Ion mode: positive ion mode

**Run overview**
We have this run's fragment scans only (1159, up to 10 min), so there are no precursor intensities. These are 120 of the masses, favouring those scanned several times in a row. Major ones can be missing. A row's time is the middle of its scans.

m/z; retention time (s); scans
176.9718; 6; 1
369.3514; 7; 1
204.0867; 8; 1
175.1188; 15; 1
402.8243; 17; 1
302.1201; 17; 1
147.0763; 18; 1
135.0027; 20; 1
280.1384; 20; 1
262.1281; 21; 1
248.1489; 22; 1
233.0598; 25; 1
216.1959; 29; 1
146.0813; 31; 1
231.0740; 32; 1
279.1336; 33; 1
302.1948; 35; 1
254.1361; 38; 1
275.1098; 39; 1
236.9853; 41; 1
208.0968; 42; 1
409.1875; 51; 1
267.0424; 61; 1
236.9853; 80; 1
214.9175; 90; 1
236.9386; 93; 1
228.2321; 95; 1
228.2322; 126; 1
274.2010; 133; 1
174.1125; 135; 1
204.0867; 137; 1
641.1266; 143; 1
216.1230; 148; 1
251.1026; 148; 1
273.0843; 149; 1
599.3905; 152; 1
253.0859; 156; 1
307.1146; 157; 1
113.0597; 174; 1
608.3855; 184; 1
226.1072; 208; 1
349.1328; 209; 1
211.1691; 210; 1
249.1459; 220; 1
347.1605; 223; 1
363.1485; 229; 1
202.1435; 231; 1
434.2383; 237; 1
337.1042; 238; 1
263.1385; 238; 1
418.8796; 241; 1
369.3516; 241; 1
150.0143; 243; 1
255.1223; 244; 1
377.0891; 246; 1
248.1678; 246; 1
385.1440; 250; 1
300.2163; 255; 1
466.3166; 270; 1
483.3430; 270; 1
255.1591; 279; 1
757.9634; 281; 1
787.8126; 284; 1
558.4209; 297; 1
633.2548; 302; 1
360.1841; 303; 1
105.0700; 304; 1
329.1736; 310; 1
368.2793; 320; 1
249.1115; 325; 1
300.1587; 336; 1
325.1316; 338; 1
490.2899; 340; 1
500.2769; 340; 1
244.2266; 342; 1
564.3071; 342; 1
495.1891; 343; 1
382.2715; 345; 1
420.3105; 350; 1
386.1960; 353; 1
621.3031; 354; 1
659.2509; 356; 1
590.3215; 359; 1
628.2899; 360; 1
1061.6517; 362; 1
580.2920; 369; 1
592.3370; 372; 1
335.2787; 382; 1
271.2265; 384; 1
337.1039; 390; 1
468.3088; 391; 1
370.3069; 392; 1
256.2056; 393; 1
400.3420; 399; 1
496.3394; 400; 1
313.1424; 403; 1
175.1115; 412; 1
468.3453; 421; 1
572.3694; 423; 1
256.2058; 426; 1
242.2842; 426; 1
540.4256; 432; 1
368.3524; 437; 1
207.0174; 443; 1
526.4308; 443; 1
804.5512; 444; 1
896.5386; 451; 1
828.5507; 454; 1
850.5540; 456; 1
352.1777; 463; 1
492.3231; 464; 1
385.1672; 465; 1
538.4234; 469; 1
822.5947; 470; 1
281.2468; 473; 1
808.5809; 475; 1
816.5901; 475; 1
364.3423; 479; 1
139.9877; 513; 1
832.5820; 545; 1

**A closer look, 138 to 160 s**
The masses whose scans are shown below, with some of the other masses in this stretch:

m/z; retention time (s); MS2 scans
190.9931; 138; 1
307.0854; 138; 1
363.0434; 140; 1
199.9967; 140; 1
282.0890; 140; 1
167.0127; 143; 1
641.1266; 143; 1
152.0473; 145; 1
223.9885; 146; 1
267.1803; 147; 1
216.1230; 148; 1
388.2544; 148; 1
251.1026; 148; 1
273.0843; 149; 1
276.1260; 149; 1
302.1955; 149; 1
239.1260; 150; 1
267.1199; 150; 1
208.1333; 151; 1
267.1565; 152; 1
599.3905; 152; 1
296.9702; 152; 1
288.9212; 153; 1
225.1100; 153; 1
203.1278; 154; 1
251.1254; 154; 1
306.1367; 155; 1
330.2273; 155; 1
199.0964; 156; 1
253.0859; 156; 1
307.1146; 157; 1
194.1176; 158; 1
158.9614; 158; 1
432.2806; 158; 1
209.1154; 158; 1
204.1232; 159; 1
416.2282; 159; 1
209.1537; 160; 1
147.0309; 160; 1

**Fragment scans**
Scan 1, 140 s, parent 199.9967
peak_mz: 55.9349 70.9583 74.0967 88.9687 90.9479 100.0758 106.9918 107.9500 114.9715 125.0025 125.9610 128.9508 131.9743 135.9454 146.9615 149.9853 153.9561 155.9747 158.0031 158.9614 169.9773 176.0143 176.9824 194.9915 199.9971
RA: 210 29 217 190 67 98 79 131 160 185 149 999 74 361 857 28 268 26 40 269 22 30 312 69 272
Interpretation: Reads as inorganic or metal-containing ion. Estimated probability 0.80.

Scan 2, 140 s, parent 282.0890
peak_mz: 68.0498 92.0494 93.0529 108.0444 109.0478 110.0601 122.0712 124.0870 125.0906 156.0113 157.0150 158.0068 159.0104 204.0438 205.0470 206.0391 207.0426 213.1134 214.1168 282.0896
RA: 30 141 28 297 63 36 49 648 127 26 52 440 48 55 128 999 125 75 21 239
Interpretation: Low-mass fragments fit 124.0870 C6H10N3+, 108.0444 C6H6NO+, 92.0494 C6H6N+.

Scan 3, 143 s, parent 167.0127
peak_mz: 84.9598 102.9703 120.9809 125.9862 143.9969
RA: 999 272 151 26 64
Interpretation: Reads as inorganic or metal-containing ion. Estimated probability 0.80.

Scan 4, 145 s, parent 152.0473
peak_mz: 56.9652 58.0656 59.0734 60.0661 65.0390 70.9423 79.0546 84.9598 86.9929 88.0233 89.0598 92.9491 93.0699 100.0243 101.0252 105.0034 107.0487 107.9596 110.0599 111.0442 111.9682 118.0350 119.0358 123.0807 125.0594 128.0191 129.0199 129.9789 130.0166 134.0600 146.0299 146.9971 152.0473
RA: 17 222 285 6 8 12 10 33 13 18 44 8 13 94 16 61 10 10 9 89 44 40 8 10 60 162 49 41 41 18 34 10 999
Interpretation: Low-mass fragments fit 111.0442 C6H7O2+, 89.0598 C4H9O2+, 58.0656 C3H8N+. Commonly read as 89.0598 (polyethylene glycol unit), though other structures fit.

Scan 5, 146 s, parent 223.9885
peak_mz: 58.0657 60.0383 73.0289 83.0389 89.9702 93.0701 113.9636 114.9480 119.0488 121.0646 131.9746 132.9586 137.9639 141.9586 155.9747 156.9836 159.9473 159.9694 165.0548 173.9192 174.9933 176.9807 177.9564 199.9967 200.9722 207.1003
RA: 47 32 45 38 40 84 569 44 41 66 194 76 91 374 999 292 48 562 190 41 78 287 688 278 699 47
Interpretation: Reads as inorganic or metal-containing ion. Estimated probability 0.80.

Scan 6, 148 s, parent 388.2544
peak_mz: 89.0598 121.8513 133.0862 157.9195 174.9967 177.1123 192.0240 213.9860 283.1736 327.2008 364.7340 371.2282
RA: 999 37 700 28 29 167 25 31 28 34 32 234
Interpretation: [M+NH4]+ of C16H34O9, probably Octaethylene glycol, OCCOCCOCCOCCOCCOCCOCCOCCO. Estimated probability 0.73. Likely class: Organooxygen compounds.
Ranked candidates for C16H34O9 [M+NH4]+:
- Octaethylene glycol, OCCOCCOCCOCCOCCOCCOCCOCCO, p=0.73
- other, p=0.27
Peaks:
- m/z 371.2282 C16H35O9+ loss of NH3
- m/z 177.1123 C8H17O4+ (piece *CCOCCOCCOCCO)
- m/z 133.0862 C6H13O3+ (piece *CCOCCOCCO)
- m/z 89.0598 C4H9O2+ (piece *CCOCCO)

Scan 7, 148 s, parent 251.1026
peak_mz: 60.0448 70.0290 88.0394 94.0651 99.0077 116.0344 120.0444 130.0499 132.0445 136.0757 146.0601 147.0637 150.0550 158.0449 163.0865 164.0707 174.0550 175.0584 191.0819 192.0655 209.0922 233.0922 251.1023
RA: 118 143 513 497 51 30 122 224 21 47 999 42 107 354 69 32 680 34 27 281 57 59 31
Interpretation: [M+H]+ of C12H14N2O4; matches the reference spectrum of O=C(C)NC(CC(=O)c1ccccc1N)C(=O)O.
Peaks:
- m/z 251.1023 C12H15N2O4+ precursor
- m/z 233.0922 C12H13N2O3+ loss of H2O
- m/z 209.0922 C10H13N2O3+ loss of C2H2O
- m/z 192.0655 C10H10NO3+ (piece *C(CC(=O)c1ccccc1N)C(=O)O)
- m/z 191.0819 C10H11N2O2+ loss of C2H4O2
- m/z 174.0550 C10H8NO2+ loss of C2H7NO2
- m/z 164.0707 C9H10NO2+ loss of C3H5NO2
- m/z 163.0865 C9H11N2O+ loss of C3H4O3
- m/z 158.0449 C6H8NO4+ (piece *C(=O)CC(NC(C)=O)C(=O)O)
- m/z 150.0550 C8H8NO2+
- m/z 146.0601 C9H8NO+
- m/z 136.0757 C8H10NO+ (piece *CC(=O)c1ccccc1N)
- m/z 132.0445 C8H6NO+
- m/z 130.0499 C5H8NO3+ (piece *CC(NC(C)=O)C(=O)O)
- m/z 120.0444 C7H6NO+ (piece *C(=O)c1ccccc1N)
- m/z 116.0344 C4H6NO3+ (piece *C(NC(C)=O)C(=O)O)
- m/z 99.0077 C4H3O3+
- m/z 94.0651 C6H8N+ (piece *c1ccccc1N)
- m/z 88.0394 C3H6NO2+
- m/z 70.0290 C3H4NO+
- m/z 60.0448 C2H6NO+

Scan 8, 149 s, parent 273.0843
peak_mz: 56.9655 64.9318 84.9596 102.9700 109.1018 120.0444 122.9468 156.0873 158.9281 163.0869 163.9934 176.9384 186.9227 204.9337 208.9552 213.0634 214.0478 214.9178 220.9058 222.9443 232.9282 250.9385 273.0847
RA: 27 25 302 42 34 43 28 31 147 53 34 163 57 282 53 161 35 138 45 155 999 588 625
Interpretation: Comes out with scan 7, and together they fit one molecule, C12H14N2O4, as [M+H]+ there and [M+Na]+ here. So this ion is probably C12H14N2NaO4+.

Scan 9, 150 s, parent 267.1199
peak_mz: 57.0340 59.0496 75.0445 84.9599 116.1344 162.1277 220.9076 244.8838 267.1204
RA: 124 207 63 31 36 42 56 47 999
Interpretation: Low-mass fragments fit 162.1277 C11H16N+, 75.0445 C3H7O2+, 59.0496 C3H7O+, 57.0340 C3H5O+.

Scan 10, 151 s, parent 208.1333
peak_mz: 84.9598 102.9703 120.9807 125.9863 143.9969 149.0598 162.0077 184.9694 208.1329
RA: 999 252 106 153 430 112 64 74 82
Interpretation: Best ion formula, uncertain: C12H18NO2+. Much of the strong signal is not assigned to this ion.

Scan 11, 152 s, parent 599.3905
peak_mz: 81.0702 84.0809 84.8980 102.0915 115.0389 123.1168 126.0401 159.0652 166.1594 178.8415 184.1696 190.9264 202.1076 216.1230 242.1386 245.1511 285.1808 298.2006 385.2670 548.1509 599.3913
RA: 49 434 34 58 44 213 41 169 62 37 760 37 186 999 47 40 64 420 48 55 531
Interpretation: Best ion formula, uncertain: C31H55N2O9+. Estimated probability 0.67.
Peaks:
- m/z 599.3913 C31H55N2O9+ precursor
- m/z 298.2006 C16H28NO4+
- m/z 285.1808 C14H25N2O4+
- m/z 242.1386 C12H20NO4+
- m/z 216.1230 C10H18NO4+
- m/z 202.1076 C9H16NO4+
- m/z 184.1696 C11H22NO+
- m/z 166.1594 C11H20N+
- m/z 159.0652 C7H11O4+
- m/z 126.0401 C2H8NO5+
- m/z 123.1168 C9H15+
- m/z 115.0389 C5H7O3+
- m/z 102.0915 C5H12NO+
- m/z 84.0809 C5H10N+
- m/z 81.0702 C6H9+

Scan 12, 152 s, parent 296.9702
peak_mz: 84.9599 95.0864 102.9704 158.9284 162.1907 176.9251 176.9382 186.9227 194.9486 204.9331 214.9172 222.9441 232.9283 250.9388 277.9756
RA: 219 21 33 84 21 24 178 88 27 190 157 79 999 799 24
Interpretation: Reads as inorganic or metal-containing ion. Estimated probability 0.80.

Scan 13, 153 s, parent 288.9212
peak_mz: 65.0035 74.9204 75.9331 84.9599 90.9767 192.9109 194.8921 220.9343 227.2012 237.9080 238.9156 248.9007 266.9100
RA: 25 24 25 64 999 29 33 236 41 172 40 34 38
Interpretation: Reads as inorganic or metal-containing ion. Estimated probability 0.80.

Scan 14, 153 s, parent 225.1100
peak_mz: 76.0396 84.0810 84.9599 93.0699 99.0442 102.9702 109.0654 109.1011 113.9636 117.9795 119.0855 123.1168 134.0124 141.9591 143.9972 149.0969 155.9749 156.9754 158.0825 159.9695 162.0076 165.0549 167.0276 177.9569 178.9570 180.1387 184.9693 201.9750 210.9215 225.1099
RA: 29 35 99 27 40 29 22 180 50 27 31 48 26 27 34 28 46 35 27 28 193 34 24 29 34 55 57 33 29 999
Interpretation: Low-mass fragments fit 123.1168 C9H15+, 109.1011 C8H13+, 99.0442 C5H7O2+, 84.0810 C5H10N+, 76.0396 C2H6NO2+. Commonly read as 84.0810 (lysine or pipecolate immonium), though other structures fit.

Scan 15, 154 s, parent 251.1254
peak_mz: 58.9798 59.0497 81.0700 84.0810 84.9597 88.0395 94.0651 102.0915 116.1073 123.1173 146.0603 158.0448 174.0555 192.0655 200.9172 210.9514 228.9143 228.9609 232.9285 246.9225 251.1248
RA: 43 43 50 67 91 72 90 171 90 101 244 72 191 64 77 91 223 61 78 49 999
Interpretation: Low-mass fragments fit 123.1173 C9H15+, 116.1073 C6H14NO+, 102.0915 C5H12NO+, 94.0651 C6H8N+, 88.0395 C3H6NO2+, 84.0810 C5H10N+, 81.0700 C6H9+, 59.0497 C3H7O+. Commonly read as 84.0810 (lysine or pipecolate immonium), though other structures fit.

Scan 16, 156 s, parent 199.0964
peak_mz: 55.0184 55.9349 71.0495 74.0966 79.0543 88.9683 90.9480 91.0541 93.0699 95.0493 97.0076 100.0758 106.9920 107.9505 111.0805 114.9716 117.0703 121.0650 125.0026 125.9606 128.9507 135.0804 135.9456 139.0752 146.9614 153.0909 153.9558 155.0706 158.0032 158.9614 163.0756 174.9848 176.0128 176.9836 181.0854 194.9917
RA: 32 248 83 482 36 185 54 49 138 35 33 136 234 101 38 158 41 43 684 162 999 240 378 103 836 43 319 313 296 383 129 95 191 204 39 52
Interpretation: Best ion formula, uncertain: C10H15O4+. A better scan would help confirm this. Much of the strong signal is not assigned to this ion.

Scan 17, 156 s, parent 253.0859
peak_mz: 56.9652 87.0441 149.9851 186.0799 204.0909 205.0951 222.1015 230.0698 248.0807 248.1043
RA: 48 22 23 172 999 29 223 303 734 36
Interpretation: Reads as calcium adduct ion (CaC10H17N2O3+). Estimated probability 0.69.

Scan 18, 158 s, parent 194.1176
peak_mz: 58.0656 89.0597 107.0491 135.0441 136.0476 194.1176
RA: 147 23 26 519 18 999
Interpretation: [M]+ of C11H16NO2; best candidate, uncertain: (4-carboxyphenyl)methyl-trimethylazanium, C[N+](C)(C)Cc1ccc(C(=O)O)cc1. Estimated probability 0.58.
Ranked candidates for C11H16NO2 [M]+:
- (4-carboxyphenyl)methyl-trimethylazanium, C[N+](C)(C)Cc1ccc(C(=O)O)cc1, p=0.58
- (3-carboxyphenyl)methyl-trimethylazanium, C[N+](C)(C)Cc1cccc(C(=O)O)c1, p=0.06
- other, p=0.36
Peaks:
- m/z 194.1176 C11H16NO2+ precursor
- m/z 135.0441 C8H7O2+ loss of C3H9N
- m/z 107.0491 C7H7O+ loss of C4H9NO
- m/z 58.0656 C3H8N+

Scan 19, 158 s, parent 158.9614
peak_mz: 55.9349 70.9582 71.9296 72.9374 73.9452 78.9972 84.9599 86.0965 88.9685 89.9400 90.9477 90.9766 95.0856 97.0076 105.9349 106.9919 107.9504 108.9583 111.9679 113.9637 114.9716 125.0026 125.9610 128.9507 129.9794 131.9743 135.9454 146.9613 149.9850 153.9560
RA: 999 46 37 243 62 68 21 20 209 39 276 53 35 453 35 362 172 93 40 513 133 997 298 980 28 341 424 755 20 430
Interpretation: Reads as salt cluster ion. Estimated probability 0.80.

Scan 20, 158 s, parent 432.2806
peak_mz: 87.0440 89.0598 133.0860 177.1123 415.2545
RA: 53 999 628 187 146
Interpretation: [M+NH4]+ of C18H38O10, probably Nonaethylene glycol, OCCOCCOCCOCCOCCOCCOCCOCCOCCO. Estimated probability 0.71. Likely class: Organooxygen compounds.
Ranked candidates for C18H38O10 [M+NH4]+:
- Nonaethylene glycol, OCCOCCOCCOCCOCCOCCOCCOCCOCCO, p=0.71
- other, p=0.29
Peaks:
- m/z 415.2545 C18H39O10+ loss of NH3
- m/z 177.1123 C8H17O4+ (piece *CCOCCOCCOCCO)
- m/z 133.0860 C6H13O3+ (piece *CCOCCOCCO)
- m/z 89.0598 C4H9O2+ (piece *CCOCCO)
- m/z 87.0440 C4H7O2+

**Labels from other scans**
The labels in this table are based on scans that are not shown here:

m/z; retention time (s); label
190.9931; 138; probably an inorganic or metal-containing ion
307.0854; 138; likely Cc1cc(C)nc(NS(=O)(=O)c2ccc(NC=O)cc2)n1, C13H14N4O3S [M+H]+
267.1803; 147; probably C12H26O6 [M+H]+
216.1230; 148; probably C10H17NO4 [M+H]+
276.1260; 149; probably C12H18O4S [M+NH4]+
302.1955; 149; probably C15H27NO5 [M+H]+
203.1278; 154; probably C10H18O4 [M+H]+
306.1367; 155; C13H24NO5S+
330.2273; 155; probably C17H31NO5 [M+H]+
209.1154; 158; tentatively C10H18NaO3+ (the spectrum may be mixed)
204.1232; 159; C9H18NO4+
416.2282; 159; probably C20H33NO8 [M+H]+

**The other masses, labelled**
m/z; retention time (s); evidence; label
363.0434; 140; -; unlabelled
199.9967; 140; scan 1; probably an inorganic or metal-containing ion
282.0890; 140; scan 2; unlabelled
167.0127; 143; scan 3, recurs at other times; probably an inorganic or metal-containing ion (perhaps background, or a peak's tail)
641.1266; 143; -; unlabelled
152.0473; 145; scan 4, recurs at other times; unlabelled (perhaps background, or a peak's tail)
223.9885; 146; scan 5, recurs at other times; probably an inorganic or metal-containing ion (perhaps background, or a peak's tail)
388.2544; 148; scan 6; likely Octaethylene glycol, C16H34O9 [M+NH4]+, usually a lab contaminant
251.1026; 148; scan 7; putatively CC(=O)NC(CC(=O)c1ccccc1N)C(=O)O, C12H14N2O4 [M+H]+
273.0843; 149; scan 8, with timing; probably [M+Na]+ of the molecule that gives 251.1026 (putatively CC(=O)NC(CC(=O)c1ccccc1N)C(=O)O)
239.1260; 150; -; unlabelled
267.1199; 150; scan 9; unlabelled
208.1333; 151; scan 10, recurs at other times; tentatively C12H18NO2+ (the spectrum may be mixed) (perhaps background, or a peak's tail)
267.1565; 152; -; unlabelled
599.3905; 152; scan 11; tentatively C31H55N2O9+
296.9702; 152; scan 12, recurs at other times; probably an inorganic or metal-containing ion (perhaps background, or a peak's tail)
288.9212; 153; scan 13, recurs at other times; probably an inorganic or metal-containing ion (perhaps background, or a peak's tail)
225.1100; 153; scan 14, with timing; probably [M+Na]+ of the molecule that gives 203.1278 (C10H18O4)
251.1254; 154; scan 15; unlabelled
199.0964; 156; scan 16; tentatively C10H15O4+ (the spectrum may be mixed)
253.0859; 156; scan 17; probably a calcium adduct ion
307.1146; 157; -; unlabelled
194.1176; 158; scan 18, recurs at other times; tentatively (4-carboxyphenyl)methyl-trimethylazanium, C11H16NO2 [M]+, usually a lab contaminant (perhaps background, or a peak's tail)
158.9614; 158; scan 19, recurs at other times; probably a salt cluster ion (perhaps background, or a peak's tail)
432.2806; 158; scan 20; likely Nonaethylene glycol, C18H38O10 [M+NH4]+, usually a lab contaminant
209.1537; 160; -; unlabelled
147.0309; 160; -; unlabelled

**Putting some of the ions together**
- At 148 s, 2 masses probably come from one molecule, putatively CC(=O)NC(CC(=O)c1ccccc1N)C(=O)O (C12H14N2O4): 251.1026 [M+H]+ and 273.0843 [M+Na]+.
- At 154 s, 2 masses probably come from one molecule, C10H18O4: 203.1278 [M+H]+ and 225.1100 [M+Na]+.